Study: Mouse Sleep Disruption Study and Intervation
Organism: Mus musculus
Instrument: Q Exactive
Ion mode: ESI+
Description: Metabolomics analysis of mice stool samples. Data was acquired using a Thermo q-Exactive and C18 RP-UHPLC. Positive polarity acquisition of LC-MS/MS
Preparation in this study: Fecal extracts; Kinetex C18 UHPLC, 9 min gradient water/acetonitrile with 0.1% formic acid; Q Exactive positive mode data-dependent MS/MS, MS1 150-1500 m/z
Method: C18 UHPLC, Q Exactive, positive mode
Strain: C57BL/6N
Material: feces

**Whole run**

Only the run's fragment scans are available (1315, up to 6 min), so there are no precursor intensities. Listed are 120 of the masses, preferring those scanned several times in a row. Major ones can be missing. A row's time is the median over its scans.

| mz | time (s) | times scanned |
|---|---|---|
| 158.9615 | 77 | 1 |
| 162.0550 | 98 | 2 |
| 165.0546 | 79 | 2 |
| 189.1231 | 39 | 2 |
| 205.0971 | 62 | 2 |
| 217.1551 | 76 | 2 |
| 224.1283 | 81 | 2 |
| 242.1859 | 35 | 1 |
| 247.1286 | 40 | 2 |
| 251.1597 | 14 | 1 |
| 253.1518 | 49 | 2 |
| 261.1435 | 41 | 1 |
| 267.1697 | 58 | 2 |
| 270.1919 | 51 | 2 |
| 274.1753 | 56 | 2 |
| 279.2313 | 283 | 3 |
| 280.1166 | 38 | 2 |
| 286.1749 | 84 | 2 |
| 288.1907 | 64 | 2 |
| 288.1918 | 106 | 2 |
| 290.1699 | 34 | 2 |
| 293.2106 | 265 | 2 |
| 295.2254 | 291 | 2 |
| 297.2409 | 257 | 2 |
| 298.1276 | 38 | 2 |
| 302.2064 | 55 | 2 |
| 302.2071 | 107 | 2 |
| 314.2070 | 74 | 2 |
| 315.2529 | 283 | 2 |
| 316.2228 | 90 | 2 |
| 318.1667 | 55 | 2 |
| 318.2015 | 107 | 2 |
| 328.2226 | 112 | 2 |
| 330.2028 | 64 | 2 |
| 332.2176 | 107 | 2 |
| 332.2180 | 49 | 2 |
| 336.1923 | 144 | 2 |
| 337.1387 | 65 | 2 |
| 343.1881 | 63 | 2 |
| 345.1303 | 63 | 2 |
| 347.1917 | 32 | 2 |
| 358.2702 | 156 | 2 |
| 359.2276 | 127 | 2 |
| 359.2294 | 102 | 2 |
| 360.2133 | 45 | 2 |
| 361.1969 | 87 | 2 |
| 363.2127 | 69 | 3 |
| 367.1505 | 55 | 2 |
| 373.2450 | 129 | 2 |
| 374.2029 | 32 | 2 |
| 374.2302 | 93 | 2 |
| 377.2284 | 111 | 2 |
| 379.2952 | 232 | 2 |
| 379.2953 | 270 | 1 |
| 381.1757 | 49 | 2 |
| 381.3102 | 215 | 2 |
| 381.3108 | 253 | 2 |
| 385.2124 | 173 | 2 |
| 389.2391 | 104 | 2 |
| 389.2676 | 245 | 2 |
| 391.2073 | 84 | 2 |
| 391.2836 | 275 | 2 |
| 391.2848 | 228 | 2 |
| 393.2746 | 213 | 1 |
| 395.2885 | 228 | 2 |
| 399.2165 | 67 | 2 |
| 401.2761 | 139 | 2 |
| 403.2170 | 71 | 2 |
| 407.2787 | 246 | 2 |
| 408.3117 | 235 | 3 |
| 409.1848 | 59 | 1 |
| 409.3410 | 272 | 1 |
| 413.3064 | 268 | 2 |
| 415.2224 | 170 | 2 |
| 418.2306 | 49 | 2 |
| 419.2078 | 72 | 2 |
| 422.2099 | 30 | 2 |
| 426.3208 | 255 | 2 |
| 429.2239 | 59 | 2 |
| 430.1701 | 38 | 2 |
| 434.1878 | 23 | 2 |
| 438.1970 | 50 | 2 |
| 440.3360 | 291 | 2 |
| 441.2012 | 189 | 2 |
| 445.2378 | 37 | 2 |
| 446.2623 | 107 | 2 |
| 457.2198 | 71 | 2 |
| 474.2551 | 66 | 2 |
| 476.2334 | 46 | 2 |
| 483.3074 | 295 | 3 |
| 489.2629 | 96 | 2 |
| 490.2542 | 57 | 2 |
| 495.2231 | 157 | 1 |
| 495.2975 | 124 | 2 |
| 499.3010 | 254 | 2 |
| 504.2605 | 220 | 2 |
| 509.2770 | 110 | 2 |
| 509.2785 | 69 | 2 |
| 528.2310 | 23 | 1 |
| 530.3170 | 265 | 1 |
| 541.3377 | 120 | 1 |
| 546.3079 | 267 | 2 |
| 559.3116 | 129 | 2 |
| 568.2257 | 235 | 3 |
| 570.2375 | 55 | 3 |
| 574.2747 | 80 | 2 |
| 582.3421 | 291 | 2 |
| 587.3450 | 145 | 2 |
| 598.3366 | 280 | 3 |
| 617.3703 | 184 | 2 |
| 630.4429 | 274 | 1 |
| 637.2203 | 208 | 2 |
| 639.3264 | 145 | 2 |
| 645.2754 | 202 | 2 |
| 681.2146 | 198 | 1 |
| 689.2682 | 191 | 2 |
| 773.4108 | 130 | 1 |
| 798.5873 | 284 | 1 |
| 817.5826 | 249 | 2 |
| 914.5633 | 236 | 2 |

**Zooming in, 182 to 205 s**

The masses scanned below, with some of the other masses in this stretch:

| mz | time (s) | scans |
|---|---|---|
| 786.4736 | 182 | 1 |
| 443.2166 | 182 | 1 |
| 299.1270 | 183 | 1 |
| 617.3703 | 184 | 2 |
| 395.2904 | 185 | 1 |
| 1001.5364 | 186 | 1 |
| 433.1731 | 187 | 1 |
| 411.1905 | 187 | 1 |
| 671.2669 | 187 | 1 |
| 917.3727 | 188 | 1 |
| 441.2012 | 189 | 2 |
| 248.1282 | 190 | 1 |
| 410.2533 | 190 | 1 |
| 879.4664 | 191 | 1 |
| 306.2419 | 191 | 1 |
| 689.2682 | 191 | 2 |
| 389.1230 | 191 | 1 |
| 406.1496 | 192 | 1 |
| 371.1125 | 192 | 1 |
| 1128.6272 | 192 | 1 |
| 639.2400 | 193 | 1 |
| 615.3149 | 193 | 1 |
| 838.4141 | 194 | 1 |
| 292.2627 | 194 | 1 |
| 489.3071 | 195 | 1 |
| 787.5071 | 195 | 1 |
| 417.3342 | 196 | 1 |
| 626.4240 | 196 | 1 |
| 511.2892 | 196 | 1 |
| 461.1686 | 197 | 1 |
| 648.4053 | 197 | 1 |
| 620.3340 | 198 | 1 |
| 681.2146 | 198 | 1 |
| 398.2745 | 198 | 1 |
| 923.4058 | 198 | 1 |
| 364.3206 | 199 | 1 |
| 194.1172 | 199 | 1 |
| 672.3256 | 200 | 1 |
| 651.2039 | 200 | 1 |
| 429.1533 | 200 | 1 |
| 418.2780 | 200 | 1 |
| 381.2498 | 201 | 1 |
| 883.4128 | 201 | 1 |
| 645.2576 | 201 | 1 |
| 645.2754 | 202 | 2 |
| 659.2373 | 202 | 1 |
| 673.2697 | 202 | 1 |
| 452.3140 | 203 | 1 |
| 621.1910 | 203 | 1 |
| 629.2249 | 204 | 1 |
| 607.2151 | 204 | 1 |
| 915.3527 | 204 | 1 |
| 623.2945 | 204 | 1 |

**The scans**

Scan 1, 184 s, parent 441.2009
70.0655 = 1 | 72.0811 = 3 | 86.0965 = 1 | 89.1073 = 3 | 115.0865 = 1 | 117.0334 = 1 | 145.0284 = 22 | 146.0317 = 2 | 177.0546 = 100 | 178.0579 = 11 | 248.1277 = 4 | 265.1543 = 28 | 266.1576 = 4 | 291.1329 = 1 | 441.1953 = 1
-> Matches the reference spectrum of Diferuloyl putrescine. Formula C24H28N2O6, ion [M+H]+, structure COc1cc(C=CC(=O)NCCCCNC(=O)C=Cc2ccc(O)c(OC)c2)ccc1O. Stereochemistry is not determined. Compound class: Benzenoids > Phenols.
Annotated peaks:
265.1543 = C14H21N2O3+ from *NCCCCNC(=O)C=Cc1ccc(O)c(OC)c1
248.1277 = C14H18NO3+ from *CCCCNC(=O)C=Cc1ccc(O)c(OC)c1
177.0546 = C10H9O3+ feruloyl acylium
145.0284 = C9H5O2+
117.0334 = C8H5O+
115.0865 = C5H11N2O+

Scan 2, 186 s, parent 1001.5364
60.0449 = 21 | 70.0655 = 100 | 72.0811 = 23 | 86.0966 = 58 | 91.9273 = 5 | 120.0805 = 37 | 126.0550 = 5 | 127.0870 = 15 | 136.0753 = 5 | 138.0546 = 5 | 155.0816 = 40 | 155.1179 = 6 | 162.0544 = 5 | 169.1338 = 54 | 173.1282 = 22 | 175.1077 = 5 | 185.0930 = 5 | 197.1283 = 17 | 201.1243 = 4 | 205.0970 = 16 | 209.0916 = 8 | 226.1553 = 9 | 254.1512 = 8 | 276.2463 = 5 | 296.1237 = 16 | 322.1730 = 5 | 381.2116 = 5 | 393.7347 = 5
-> Low-mass fragments fit 169.1338 C9H17N2O+, 155.0816 C7H11N2O2+, 127.0870 C6H11N2O+, 86.0966 C5H12N+, 72.0811 C4H10N+, 70.0655 C4H8N+, 60.0449 C2H6NO+. Commonly read as 86.0966 (leucine or isoleucine immonium), 70.0655 (proline immonium), though other structures fit.

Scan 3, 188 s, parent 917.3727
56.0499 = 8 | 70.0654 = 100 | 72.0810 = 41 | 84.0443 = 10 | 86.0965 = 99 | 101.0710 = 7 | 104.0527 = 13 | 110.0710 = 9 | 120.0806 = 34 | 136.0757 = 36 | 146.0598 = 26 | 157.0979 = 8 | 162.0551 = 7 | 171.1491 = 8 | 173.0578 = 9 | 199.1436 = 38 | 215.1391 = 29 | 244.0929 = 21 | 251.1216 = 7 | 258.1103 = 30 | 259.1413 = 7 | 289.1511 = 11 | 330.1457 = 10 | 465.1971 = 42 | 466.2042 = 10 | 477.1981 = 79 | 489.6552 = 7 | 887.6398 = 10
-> Low-mass fragments fit 110.0710 C5H8N3+, 101.0710 C4H9N2O+, 86.0965 C5H12N+, 84.0443 C4H6NO+, 72.0810 C4H10N+, 70.0654 C4H8N+, 56.0499 C3H6N+. Commonly read as 86.0965 (leucine or isoleucine immonium), 70.0654 (proline immonium), though other structures fit.

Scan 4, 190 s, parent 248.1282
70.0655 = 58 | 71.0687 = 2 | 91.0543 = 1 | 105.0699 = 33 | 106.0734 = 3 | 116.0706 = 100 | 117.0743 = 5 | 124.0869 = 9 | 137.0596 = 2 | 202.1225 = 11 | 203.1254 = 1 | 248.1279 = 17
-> Level 2: C14H17NO3 | [M+H]+ | O=C(O)C1CCCN1C(=O)CCc1ccccc1.
Annotated peaks:
248.1279 = C14H18NO3+ precursor
202.1225 = C13H16NO+ (CH2O2 lost)
116.0706 = C5H10NO2+ from *N1CCCC1C(=O)O
105.0699 = C8H9+ from *CCc1ccccc1
91.0543 = C7H7+ benzyl/tropylium
70.0655 = C4H8N+ pyrrolinium (proline/pyrrolidine immonium)

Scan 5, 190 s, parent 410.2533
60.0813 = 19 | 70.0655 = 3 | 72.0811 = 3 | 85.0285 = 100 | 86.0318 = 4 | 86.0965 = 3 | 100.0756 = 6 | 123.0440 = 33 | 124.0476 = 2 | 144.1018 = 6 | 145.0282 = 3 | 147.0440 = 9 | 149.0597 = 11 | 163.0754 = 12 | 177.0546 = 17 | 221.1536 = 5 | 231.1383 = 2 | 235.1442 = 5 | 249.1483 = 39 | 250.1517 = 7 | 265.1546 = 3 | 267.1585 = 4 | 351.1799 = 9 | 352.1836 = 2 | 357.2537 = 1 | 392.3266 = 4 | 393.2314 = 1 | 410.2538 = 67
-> acylcarnitine; CAR 15:4;O2; C22H35NO6; [M+H]+.
Annotated peaks:
410.2538 = C22H36NO6+ precursor
351.1799 = C19H27O6+ (C3H9N lost)
249.1483 = C15H21O3+
221.1536 = C14H21O2+
177.0546 = C10H9O3+
163.0754 = C10H11O2+
149.0597 = C9H9O2+
147.0440 = C9H7O2+
144.1018 = C7H14NO2+
123.0440 = C7H7O2+
100.0756 = C5H10NO+
85.0285 = C4H5O2+
60.0813 = C3H10N+

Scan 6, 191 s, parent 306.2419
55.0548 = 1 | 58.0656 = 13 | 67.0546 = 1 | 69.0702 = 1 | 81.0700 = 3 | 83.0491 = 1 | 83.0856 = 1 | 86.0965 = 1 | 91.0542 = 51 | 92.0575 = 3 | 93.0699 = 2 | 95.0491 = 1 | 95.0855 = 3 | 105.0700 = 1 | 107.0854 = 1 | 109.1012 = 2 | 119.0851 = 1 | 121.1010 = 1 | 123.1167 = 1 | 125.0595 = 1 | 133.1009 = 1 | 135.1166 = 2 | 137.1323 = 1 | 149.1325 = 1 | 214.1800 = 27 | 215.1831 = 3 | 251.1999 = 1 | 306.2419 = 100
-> Likely formula C19H32NO2 ([M]+, ion C19H32NO2+). Confidence 0.96. Class: Benzene and substituted derivatives.
Possible structures for C19H32NO2 [M]+ (probability):
0.21 C[N+](C)(CCCCCCCCCC(=O)O)Cc1ccccc1 (in silico)
0.79 not listed
Annotated peaks:
306.2419 = C19H32NO2+ precursor
214.1800 = C12H24NO2+ (C7H8 lost)
135.1166 = C10H15+
109.1012 = C8H13+
95.0855 = C7H11+
93.0699 = C7H9+
91.0542 = C7H7+
81.0700 = C6H9+
58.0656 = C3H8N+

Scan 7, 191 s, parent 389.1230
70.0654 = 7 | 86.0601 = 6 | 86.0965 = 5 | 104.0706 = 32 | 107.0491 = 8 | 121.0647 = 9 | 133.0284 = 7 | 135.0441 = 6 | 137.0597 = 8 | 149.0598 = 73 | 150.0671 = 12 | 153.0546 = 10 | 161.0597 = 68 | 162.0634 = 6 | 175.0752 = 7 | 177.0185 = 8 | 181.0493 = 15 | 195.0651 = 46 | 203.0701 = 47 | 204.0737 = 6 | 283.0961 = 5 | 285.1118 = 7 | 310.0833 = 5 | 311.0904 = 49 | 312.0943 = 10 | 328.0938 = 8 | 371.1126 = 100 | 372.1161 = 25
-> Likely formula C20H20O8 ([M+H]+, ion C20H21O8+). Confidence 0.95.
Annotated peaks:
371.1126 = C20H19O7+ (H2O lost)
311.0904 = C18H15O5+ (C2H6O3 lost)
285.1118 = C17H17O4+
283.0961 = C17H15O4+
203.0701 = C12H11O3+
195.0651 = C10H11O4+
181.0493 = C9H9O4+
177.0185 = C9H5O4+
175.0752 = C11H11O2+
161.0597 = C10H9O2+
153.0546 = C8H9O3+
150.0671 = C9H10O2+•
149.0598 = C9H9O2+
137.0597 = C8H9O2+
135.0441 = C8H7O2+
133.0284 = C8H5O2+
121.0647 = C8H9O+
107.0491 = C7H7O+

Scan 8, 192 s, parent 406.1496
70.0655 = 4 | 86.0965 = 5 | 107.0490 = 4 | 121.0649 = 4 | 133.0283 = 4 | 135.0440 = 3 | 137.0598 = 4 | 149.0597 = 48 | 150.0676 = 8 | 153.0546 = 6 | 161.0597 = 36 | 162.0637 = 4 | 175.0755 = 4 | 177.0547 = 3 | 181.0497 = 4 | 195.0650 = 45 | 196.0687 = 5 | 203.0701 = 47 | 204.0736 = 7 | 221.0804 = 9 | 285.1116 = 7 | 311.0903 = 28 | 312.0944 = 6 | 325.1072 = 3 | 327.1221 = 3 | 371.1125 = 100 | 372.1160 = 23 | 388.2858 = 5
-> Comes out with scan 7, and together they fit one molecule, C20H20O8, as [M+H]+ there and [M+NH4]+ here. That would make the ion C20H24NO8+.
Annotated peaks:
371.1125 = C20H19O7+ (H2O + NH3 lost)
311.0903 = C18H15O5+
285.1116 = C17H17O4+
221.0804 = C12H13O4+
203.0701 = C12H11O3+
195.0650 = C10H11O4+
181.0497 = C9H9O4+
175.0755 = C11H11O2+
161.0597 = C10H9O2+
153.0546 = C8H9O3+
149.0597 = C9H9O2+
137.0598 = C8H9O2+
121.0649 = C8H9O+
107.0490 = C7H7O+

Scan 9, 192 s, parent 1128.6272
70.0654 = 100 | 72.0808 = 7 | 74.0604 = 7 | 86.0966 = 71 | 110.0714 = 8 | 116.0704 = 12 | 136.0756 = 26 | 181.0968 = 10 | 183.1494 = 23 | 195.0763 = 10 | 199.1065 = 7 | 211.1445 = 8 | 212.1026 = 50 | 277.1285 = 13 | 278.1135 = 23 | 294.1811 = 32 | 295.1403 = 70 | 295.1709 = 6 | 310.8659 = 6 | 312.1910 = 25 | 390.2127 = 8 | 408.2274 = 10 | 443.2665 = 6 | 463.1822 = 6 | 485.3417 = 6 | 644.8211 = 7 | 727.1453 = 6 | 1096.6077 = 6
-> Low-mass fragments fit 116.0704 C5H10NO2+, 86.0966 C5H12N+, 74.0604 C3H8NO+, 72.0808 C4H10N+, 70.0654 C4H8N+. Commonly read as 86.0966 (leucine or isoleucine immonium), 70.0654 (proline immonium), though other structures fit.

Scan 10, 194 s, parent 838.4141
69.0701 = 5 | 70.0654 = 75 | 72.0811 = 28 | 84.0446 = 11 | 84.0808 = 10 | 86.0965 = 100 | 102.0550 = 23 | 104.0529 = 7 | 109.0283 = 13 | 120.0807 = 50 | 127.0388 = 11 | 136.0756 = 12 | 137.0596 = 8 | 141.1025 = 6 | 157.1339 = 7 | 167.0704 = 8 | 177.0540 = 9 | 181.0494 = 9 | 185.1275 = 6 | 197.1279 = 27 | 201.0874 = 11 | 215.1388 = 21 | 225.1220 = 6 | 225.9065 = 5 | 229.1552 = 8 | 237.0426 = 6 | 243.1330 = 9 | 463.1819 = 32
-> Tentative composition C45H56N7O9+. Confidence 0.55.
Annotated peaks:
463.1819 = C21H27N4O8+
243.1330 = C11H19N2O4+
229.1552 = C11H21N2O3+
215.1388 = C10H19N2O3+
197.1279 = C10H17N2O2+
185.1275 = C9H17N2O2+
181.0494 = C9H9O4+
177.0540 = C10H9O3+
167.0704 = C9H11O3+
157.1339 = C8H17N2O+
141.1025 = C7H13N2O+
137.0596 = C8H9O2+
136.0756 = C8H10NO+
127.0388 = C6H7O3+
109.0283 = C6H5O2+
102.0550 = C4H8NO2+
86.0965 = C5H12N+
84.0808 = C5H10N+
84.0446 = C4H6NO+
72.0811 = C4H10N+
70.0654 = C4H8N+
69.0701 = C5H9+

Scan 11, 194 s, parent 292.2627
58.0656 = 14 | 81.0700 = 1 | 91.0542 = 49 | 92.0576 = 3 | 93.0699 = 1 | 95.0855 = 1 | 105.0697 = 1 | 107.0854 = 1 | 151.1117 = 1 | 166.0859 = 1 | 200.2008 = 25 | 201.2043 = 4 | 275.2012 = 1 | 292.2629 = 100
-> Likely formula C19H34NO ([M]+, ion C19H34NO+). Confidence 0.97. Class: Benzene and substituted derivatives.
Possible structures for C19H34NO [M]+ (probability):
0.22 C[N+](C)(CCCCCCCCCCO)Cc1ccccc1 (in silico)
0.78 not listed
Annotated peaks:
292.2629 = C19H34NO+ precursor
200.2008 = C12H26NO+ (C7H8 lost)
91.0542 = C7H7+
58.0656 = C3H8N+

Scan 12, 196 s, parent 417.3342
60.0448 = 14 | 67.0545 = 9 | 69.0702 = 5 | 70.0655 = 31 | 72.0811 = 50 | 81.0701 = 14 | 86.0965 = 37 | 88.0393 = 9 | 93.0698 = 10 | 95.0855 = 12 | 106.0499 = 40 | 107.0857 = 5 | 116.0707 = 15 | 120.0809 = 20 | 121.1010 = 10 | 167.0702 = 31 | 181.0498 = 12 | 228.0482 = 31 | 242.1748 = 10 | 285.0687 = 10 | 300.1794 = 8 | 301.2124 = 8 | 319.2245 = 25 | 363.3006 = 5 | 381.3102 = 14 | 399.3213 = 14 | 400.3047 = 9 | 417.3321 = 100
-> Ion formula C22H45N2O5+; adduct and structure open. Confidence 0.99.
Annotated peaks:
417.3321 = C22H45N2O5+ precursor
400.3047 = C22H42NO5+ (NH3 lost)
399.3213 = C22H43N2O4+ (H2O lost)
381.3102 = C22H41N2O3+ (2 H2O lost)
363.3006 = C22H39N2O2+ (3 H2O lost)
319.2245 = C15H31N2O5+ (C7H14 lost)
301.2124 = C15H29N2O4+
242.1748 = C13H24NO3+
181.0498 = C9H9O4+
167.0702 = C9H11O3+
121.1010 = C9H13+
116.0707 = C5H10NO2+
107.0857 = C8H11+
106.0499 = C3H8NO3+
95.0855 = C7H11+
93.0698 = C7H9+
88.0393 = C3H6NO2+
86.0965 = C5H12N+
81.0701 = C6H9+
72.0811 = C4H10N+
70.0655 = C4H8N+
69.0702 = C5H9+
67.0545 = C5H7+
60.0448 = C2H6NO+

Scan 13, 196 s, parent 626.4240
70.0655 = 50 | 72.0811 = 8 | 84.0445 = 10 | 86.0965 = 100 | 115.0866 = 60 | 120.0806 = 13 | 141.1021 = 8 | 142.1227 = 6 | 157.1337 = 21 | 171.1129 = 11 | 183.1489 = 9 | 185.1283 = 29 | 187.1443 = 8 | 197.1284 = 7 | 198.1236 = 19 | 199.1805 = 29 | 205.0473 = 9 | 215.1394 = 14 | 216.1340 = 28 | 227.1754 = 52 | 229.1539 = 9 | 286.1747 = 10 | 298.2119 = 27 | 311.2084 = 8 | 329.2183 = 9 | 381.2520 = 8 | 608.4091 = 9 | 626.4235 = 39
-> Likely formula C30H55N7O7 ([M+H]+, ion C30H56N7O7+). Confidence 0.99. Class: Carboxylic acids and derivatives.
Annotated peaks:
626.4235 = C30H56N7O7+ precursor
329.2183 = C15H29N4O4+
311.2084 = C15H27N4O3+
298.2119 = C15H28N3O3+
229.1539 = C11H21N2O3+
227.1754 = C12H23N2O2+
216.1340 = C9H18N3O3+
215.1394 = C10H19N2O3+
205.0473 = C7H5N6O2+
199.1805 = C11H23N2O+
198.1236 = C9H16N3O2+
197.1284 = C10H17N2O2+
187.1443 = C9H19N2O2+
185.1283 = C9H17N2O2+
183.1489 = C10H19N2O+
171.1129 = C8H15N2O2+
157.1337 = C8H17N2O+
142.1227 = C8H16NO+
141.1021 = C7H13N2O+
115.0866 = C5H11N2O+
86.0965 = C5H12N+
84.0445 = C4H6NO+
72.0811 = C4H10N+
70.0655 = C4H8N+

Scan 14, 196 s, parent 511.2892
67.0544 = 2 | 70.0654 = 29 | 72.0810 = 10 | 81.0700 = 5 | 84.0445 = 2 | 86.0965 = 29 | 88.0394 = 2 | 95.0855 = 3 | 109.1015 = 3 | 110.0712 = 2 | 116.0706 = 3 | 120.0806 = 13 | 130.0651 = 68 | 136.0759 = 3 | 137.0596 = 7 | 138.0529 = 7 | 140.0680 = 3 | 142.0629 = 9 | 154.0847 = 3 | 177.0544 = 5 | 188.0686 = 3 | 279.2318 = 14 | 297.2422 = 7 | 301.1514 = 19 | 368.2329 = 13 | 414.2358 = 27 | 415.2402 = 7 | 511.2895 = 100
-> Likely formula C26H40N4O5 ([M+Na]+, ion C26H40N4NaO5+). Confidence 0.97. Class: Polypeptides.
Annotated peaks:
511.2895 = C26H40N4NaO5+ precursor
414.2358 = C21H33N3NaO4+ (C5H7NO lost)
297.2422 = C18H33O3+
279.2318 = C18H31O2+
188.0686 = C9H11NNaO2+
177.0544 = C10H9O3+
142.0629 = C8H9NNa+
138.0529 = C5H9NNaO2+
137.0596 = C8H9O2+
136.0759 = C8H10NO+
130.0651 = C9H8N+
109.1015 = C8H13+
95.0855 = C7H11+
86.0965 = C5H12N+
81.0700 = C6H9+
72.0810 = C4H10N+
70.0654 = C4H8N+

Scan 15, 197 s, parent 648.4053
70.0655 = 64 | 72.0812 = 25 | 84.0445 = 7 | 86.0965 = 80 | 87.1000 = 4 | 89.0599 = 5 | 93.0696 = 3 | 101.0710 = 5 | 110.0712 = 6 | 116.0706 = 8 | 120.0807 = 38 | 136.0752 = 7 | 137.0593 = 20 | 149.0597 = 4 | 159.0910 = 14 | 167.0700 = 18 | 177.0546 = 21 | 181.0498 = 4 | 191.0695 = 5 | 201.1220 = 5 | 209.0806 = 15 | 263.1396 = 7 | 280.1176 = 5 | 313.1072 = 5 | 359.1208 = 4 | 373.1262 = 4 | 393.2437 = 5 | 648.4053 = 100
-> Comes out with scan 13, and the two masses fit one molecule, C30H55N7O7, as [M+H]+ there and [M+Na]+ here. So this ion is probably C30H55N7NaO7+.
Annotated peaks:
648.4053 = C30H55N7NaO7+ precursor
373.1262 = C18H22NaO7+
359.1208 = C16H20N2NaO6+
191.0695 = C11H11O3+
177.0546 = C10H9O3+
167.0700 = C9H11O3+
159.0910 = C10H11N2+
149.0597 = C9H9O2+
137.0593 = C8H9O2+
136.0752 = C8H10NO+
116.0706 = C5H10NO2+
110.0712 = C5H8N3+
101.0710 = C4H9N2O+
93.0696 = C7H9+
86.0965 = C5H12N+
84.0445 = C4H6NO+
72.0812 = C4H10N+
70.0655 = C4H8N+

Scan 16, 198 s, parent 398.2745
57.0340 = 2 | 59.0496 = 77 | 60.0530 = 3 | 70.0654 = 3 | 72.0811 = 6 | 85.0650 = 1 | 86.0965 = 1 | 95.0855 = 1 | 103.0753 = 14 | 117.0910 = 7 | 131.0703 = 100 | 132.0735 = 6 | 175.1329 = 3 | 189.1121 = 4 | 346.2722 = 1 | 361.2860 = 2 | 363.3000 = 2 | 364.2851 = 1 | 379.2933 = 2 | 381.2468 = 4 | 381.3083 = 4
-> Likely formula C18H36O8 ([M+NH4]+, ion C18H40NO8+). Confidence 0.99. Class: Organooxygen compounds.
Possible structures for C18H36O8 [M+NH4]+ (probability):
0.20 CC(O)COC(C)COC(C)COC(C)COC(C)COC(C)C(=O)O (in silico)
0.03 CC(O)COC(C)COC(C)COC(C)C(=O)OC(C)COC(C)CO
0.77 not listed
Annotated peaks:
131.0703 = C6H11O3+
117.0910 = C6H13O2+
103.0753 = C5H11O2+
59.0496 = C3H7O+

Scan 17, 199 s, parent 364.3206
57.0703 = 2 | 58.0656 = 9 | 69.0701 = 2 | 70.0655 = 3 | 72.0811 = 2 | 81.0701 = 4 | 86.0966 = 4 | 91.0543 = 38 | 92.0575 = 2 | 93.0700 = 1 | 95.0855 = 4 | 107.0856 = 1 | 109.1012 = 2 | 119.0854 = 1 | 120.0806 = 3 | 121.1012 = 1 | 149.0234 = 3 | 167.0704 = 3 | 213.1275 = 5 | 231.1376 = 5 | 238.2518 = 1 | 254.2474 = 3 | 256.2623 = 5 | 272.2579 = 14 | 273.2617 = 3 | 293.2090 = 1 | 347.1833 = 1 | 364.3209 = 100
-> Ion formula C23H42NO2+; adduct and structure open. Confidence 1.00. Class: Benzene and substituted derivatives.
Annotated peaks:
364.3209 = C23H42NO2+ precursor
272.2579 = C16H34NO2+ (C7H8 lost)
256.2623 = C16H34NO+
254.2474 = C16H32NO+
109.1012 = C8H13+
95.0855 = C7H11+
91.0543 = C7H7+
86.0966 = C5H12N+
81.0701 = C6H9+
72.0811 = C4H10N+
70.0655 = C4H8N+
69.0701 = C5H9+
58.0656 = C3H8N+

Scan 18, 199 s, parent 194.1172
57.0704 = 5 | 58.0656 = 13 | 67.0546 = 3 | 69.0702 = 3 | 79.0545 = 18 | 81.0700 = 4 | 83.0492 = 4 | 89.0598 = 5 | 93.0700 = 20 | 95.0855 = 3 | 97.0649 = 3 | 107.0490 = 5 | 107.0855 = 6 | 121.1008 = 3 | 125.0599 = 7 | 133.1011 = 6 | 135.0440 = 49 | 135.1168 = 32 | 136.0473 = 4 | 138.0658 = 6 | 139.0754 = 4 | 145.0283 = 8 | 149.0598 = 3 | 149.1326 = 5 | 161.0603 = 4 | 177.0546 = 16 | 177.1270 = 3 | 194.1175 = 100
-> Ion formula C11H16NO2+; adduct and structure open. Confidence 0.99.
Annotated peaks:
194.1175 = C11H16NO2+ precursor
149.0598 = C9H9O2+ (C2H7N lost)
139.0754 = C8H11O2+ (C3H5N lost)
135.1168 = C10H15+ (CHNO2 lost)
135.0440 = C8H7O2+ (C3H9N lost)
133.1011 = C10H13+ (CH3NO2 lost)
125.0599 = C7H9O2+ (C4H7N lost)
121.1008 = C9H13+ (C2H3NO2 lost)
107.0855 = C8H11+ (C3H5NO2 lost)
107.0490 = C7H7O+ (C4H9NO lost)
97.0649 = C6H9O+ (C5H7NO lost)
95.0855 = C7H11+ (C4H5NO2 lost)
93.0700 = C7H9+
83.0492 = C5H7O+
81.0700 = C6H9+
79.0545 = C6H7+
69.0702 = C5H9+
67.0546 = C5H7+
58.0656 = C3H8N+
57.0704 = C4H9+

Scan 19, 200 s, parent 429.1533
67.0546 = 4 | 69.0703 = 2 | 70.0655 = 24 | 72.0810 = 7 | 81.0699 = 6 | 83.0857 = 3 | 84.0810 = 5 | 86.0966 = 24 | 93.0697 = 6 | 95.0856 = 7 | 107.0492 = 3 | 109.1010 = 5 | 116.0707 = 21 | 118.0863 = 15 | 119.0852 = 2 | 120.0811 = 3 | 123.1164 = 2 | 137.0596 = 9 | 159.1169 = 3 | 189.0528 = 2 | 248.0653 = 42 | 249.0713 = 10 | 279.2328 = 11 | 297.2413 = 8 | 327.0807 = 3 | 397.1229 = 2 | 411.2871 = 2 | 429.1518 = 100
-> Low-mass fragments fit 159.1169 C12H15+, 118.0863 C5H12NO2+, 116.0707 C5H10NO2+, 109.1010 C8H13+, 107.0492 C7H7O+, 95.0856 C7H11+, 93.0697 C7H9+, 86.0966 C5H12N+, 84.0810 C5H10N+, 83.0857 C6H11+, 81.0699 C6H9+, 72.0810 C4H10N+, 70.0655 C4H8N+, 69.0703 C5H9+, 67.0546 C5H7+. Commonly read as 86.0966 (leucine or isoleucine immonium), 70.0655 (proline immonium), though other structures fit.

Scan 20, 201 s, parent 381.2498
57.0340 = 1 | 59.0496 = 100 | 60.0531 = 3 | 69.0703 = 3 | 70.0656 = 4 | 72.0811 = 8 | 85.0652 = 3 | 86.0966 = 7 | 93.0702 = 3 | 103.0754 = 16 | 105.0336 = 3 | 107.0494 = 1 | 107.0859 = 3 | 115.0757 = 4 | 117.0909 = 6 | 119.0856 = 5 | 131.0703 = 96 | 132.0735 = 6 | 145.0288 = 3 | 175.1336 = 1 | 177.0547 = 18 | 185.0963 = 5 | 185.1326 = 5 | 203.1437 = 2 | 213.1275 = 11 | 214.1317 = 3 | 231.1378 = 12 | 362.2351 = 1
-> Likely formula C18H36O8 ([M+H]+, ion C18H37O8+). Confidence 0.92. Class: Organooxygen compounds.
Possible structures for C18H36O8 [M+H]+ (probability):
0.18 CC(O)COC(C)COC(C)COC(C)COC(C)COC(C)C(=O)O (in silico)
0.05 CC(O)COC(C)COC(C)COC(C)C(=O)OC(C)COC(C)CO
0.03 CC(O)COC(C)COC(C)COC(C)COC(C)COCCC(=O)O
0.74 not listed
Annotated peaks:
185.1326 = C14H17+
185.0963 = C13H13O+
177.0547 = C10H9O3+
131.0703 = C6H11O3+
119.0856 = C9H11+
117.0909 = C6H13O2+
103.0754 = C5H11O2+
59.0496 = C3H7O+

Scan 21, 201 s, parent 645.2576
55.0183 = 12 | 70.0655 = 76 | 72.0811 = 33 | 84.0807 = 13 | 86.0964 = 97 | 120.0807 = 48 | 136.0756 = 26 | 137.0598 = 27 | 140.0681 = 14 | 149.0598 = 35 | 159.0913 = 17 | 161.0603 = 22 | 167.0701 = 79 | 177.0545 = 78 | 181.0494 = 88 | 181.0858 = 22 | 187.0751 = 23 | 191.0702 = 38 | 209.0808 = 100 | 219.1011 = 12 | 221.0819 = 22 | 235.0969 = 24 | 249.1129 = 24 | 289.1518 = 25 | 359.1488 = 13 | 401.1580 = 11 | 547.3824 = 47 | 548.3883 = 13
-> Low-mass fragments fit 159.0913 C10H11N2+, 86.0964 C5H12N+, 84.0807 C5H10N+, 72.0811 C4H10N+, 70.0655 C4H8N+, 55.0183 C3H3O+. Commonly read as 159.0913 (tryptophan immonium), 86.0964 (leucine or isoleucine immonium), 70.0655 (proline immonium), though other structures fit.

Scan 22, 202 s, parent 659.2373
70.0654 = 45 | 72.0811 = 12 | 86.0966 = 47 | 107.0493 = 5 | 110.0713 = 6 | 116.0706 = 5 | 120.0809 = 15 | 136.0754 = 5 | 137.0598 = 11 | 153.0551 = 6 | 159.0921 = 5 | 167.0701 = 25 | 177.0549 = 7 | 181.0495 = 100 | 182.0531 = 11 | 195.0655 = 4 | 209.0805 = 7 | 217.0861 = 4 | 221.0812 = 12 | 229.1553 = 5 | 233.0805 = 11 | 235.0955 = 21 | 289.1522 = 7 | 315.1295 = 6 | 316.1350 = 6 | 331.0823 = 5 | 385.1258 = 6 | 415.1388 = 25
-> Low-mass fragments fit 153.0551 C8H9O3+, 86.0966 C5H12N+, 72.0811 C4H10N+, 70.0654 C4H8N+. Commonly read as 86.0966 (leucine or isoleucine immonium), 70.0654 (proline immonium), though other structures fit.

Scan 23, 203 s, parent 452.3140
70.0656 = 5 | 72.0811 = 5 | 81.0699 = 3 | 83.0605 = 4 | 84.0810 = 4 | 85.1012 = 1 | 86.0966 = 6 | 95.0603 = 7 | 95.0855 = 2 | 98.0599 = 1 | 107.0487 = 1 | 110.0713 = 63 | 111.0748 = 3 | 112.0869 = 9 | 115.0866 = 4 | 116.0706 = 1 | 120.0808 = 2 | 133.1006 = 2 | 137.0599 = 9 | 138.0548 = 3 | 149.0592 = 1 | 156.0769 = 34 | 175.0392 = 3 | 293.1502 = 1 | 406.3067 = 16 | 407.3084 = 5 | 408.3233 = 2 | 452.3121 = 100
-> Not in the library, but it fragments like FA 18:2 amide of histidine offset by +34.0055 = +H2O2. (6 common, 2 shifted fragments) So [M+H]+ of C24H41N3O5. Treat the relationship as a lead only.
Annotated peaks:
452.3121 = C24H42N3O5+ precursor
406.3067 = C23H40N3O3+ (CH2O2 lost)
156.0769 = C6H10N3O2+
149.0592 = C9H9O2+
112.0869 = C5H10N3+
110.0713 = C5H8N3+
95.0855 = C7H11+
95.0603 = C5H7N2+
83.0605 = C4H7N2+
81.0699 = C6H9+

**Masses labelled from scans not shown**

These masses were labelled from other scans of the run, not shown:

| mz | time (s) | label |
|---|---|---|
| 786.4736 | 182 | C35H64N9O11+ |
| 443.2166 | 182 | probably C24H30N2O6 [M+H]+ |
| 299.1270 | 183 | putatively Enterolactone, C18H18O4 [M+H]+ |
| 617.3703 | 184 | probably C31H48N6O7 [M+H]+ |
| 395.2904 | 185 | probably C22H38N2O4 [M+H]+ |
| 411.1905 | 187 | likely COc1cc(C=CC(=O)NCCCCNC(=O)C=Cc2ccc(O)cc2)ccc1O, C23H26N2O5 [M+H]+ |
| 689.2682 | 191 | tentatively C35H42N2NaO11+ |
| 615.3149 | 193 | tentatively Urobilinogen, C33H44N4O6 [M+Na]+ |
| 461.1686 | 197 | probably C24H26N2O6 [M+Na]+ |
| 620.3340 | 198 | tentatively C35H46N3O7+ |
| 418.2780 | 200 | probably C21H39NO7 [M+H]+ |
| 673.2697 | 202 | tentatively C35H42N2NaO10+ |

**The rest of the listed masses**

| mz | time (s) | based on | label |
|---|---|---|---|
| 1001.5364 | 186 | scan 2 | unknown |
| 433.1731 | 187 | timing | probably [M+Na]+ of the molecule that gives 411.1905 (C23H26N2O5) |
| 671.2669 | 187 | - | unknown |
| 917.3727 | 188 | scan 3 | unknown |
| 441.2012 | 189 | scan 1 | putatively Diferuloyl putrescine, C24H28N2O6 [M+H]+ |
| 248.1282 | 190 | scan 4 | putatively O=C(O)C1CCCN1C(=O)CCc1ccccc1, C14H17NO3 [M+H]+ |
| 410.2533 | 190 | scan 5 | CAR 15:4;O2, C22H35NO6 [M+H]+ |
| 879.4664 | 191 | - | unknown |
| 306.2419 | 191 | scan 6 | probably C19H32NO2 [M]+ |
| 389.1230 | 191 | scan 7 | probably C20H20O8 [M+H]+ |
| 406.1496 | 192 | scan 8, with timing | probably [M+NH4]+ of the molecule that gives 389.1230 (C20H20O8) |
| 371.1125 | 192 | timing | probably [M+H-H2O]+ of the molecule that gives 389.1230 (C20H20O8) |
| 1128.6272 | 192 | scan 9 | unknown |
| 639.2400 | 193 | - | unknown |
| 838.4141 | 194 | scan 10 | tentatively C45H56N7O9+ |
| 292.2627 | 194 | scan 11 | probably C19H34NO [M]+ |
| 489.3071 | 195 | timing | probably [M+H]+ of the molecule that gives 511.2892 (C26H40N4O5) |
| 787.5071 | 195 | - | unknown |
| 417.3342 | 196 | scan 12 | C22H45N2O5+ |
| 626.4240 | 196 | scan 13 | probably C30H55N7O7 [M+H]+ |
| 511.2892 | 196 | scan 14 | probably C26H40N4O5 [M+Na]+ |
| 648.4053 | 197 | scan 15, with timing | probably [M+Na]+ of the molecule that gives 626.4240 (C30H55N7O7) |
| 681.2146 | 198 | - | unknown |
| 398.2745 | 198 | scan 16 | probably C18H36O8 [M+NH4]+ |
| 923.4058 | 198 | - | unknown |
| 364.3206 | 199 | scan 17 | C23H42NO2+ |
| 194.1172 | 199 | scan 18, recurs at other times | C11H16NO2+ (perhaps background, or a peak's tail) |
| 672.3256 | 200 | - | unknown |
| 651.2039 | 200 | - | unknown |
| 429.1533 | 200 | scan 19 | unknown |
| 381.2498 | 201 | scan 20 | probably C18H36O8 [M+H]+ |
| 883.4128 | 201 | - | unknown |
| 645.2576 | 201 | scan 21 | unknown |
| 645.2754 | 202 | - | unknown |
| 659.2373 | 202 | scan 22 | unknown |
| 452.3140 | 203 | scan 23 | probably C24H41N3O5 [M+H]+ |
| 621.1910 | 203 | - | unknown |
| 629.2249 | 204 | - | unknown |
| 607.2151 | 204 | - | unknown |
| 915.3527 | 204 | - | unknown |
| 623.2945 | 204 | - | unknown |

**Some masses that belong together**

- At 187 s, 2 masses probably come from one molecule, likely COc1cc(C=CC(=O)NCCCCNC(=O)C=Cc2ccc(O)cc2)ccc1O (C23H26N2O5): 411.1905 [M+H]+ and 433.1731 [M+Na]+.
- At 191 s, 3 masses probably come from one molecule, C20H20O8: 389.1230 [M+H]+, 406.1496 [M+NH4]+ and 371.1125 [M+H-H2O]+.
- At 196 s, 2 masses probably come from one molecule, C30H55N7O7: 626.4240 [M+H]+ and 648.4053 [M+Na]+.
- At 196 s, 2 masses probably come from one molecule, C26H40N4O5: 511.2892 [M+Na]+ and 489.3071 [M+H]+.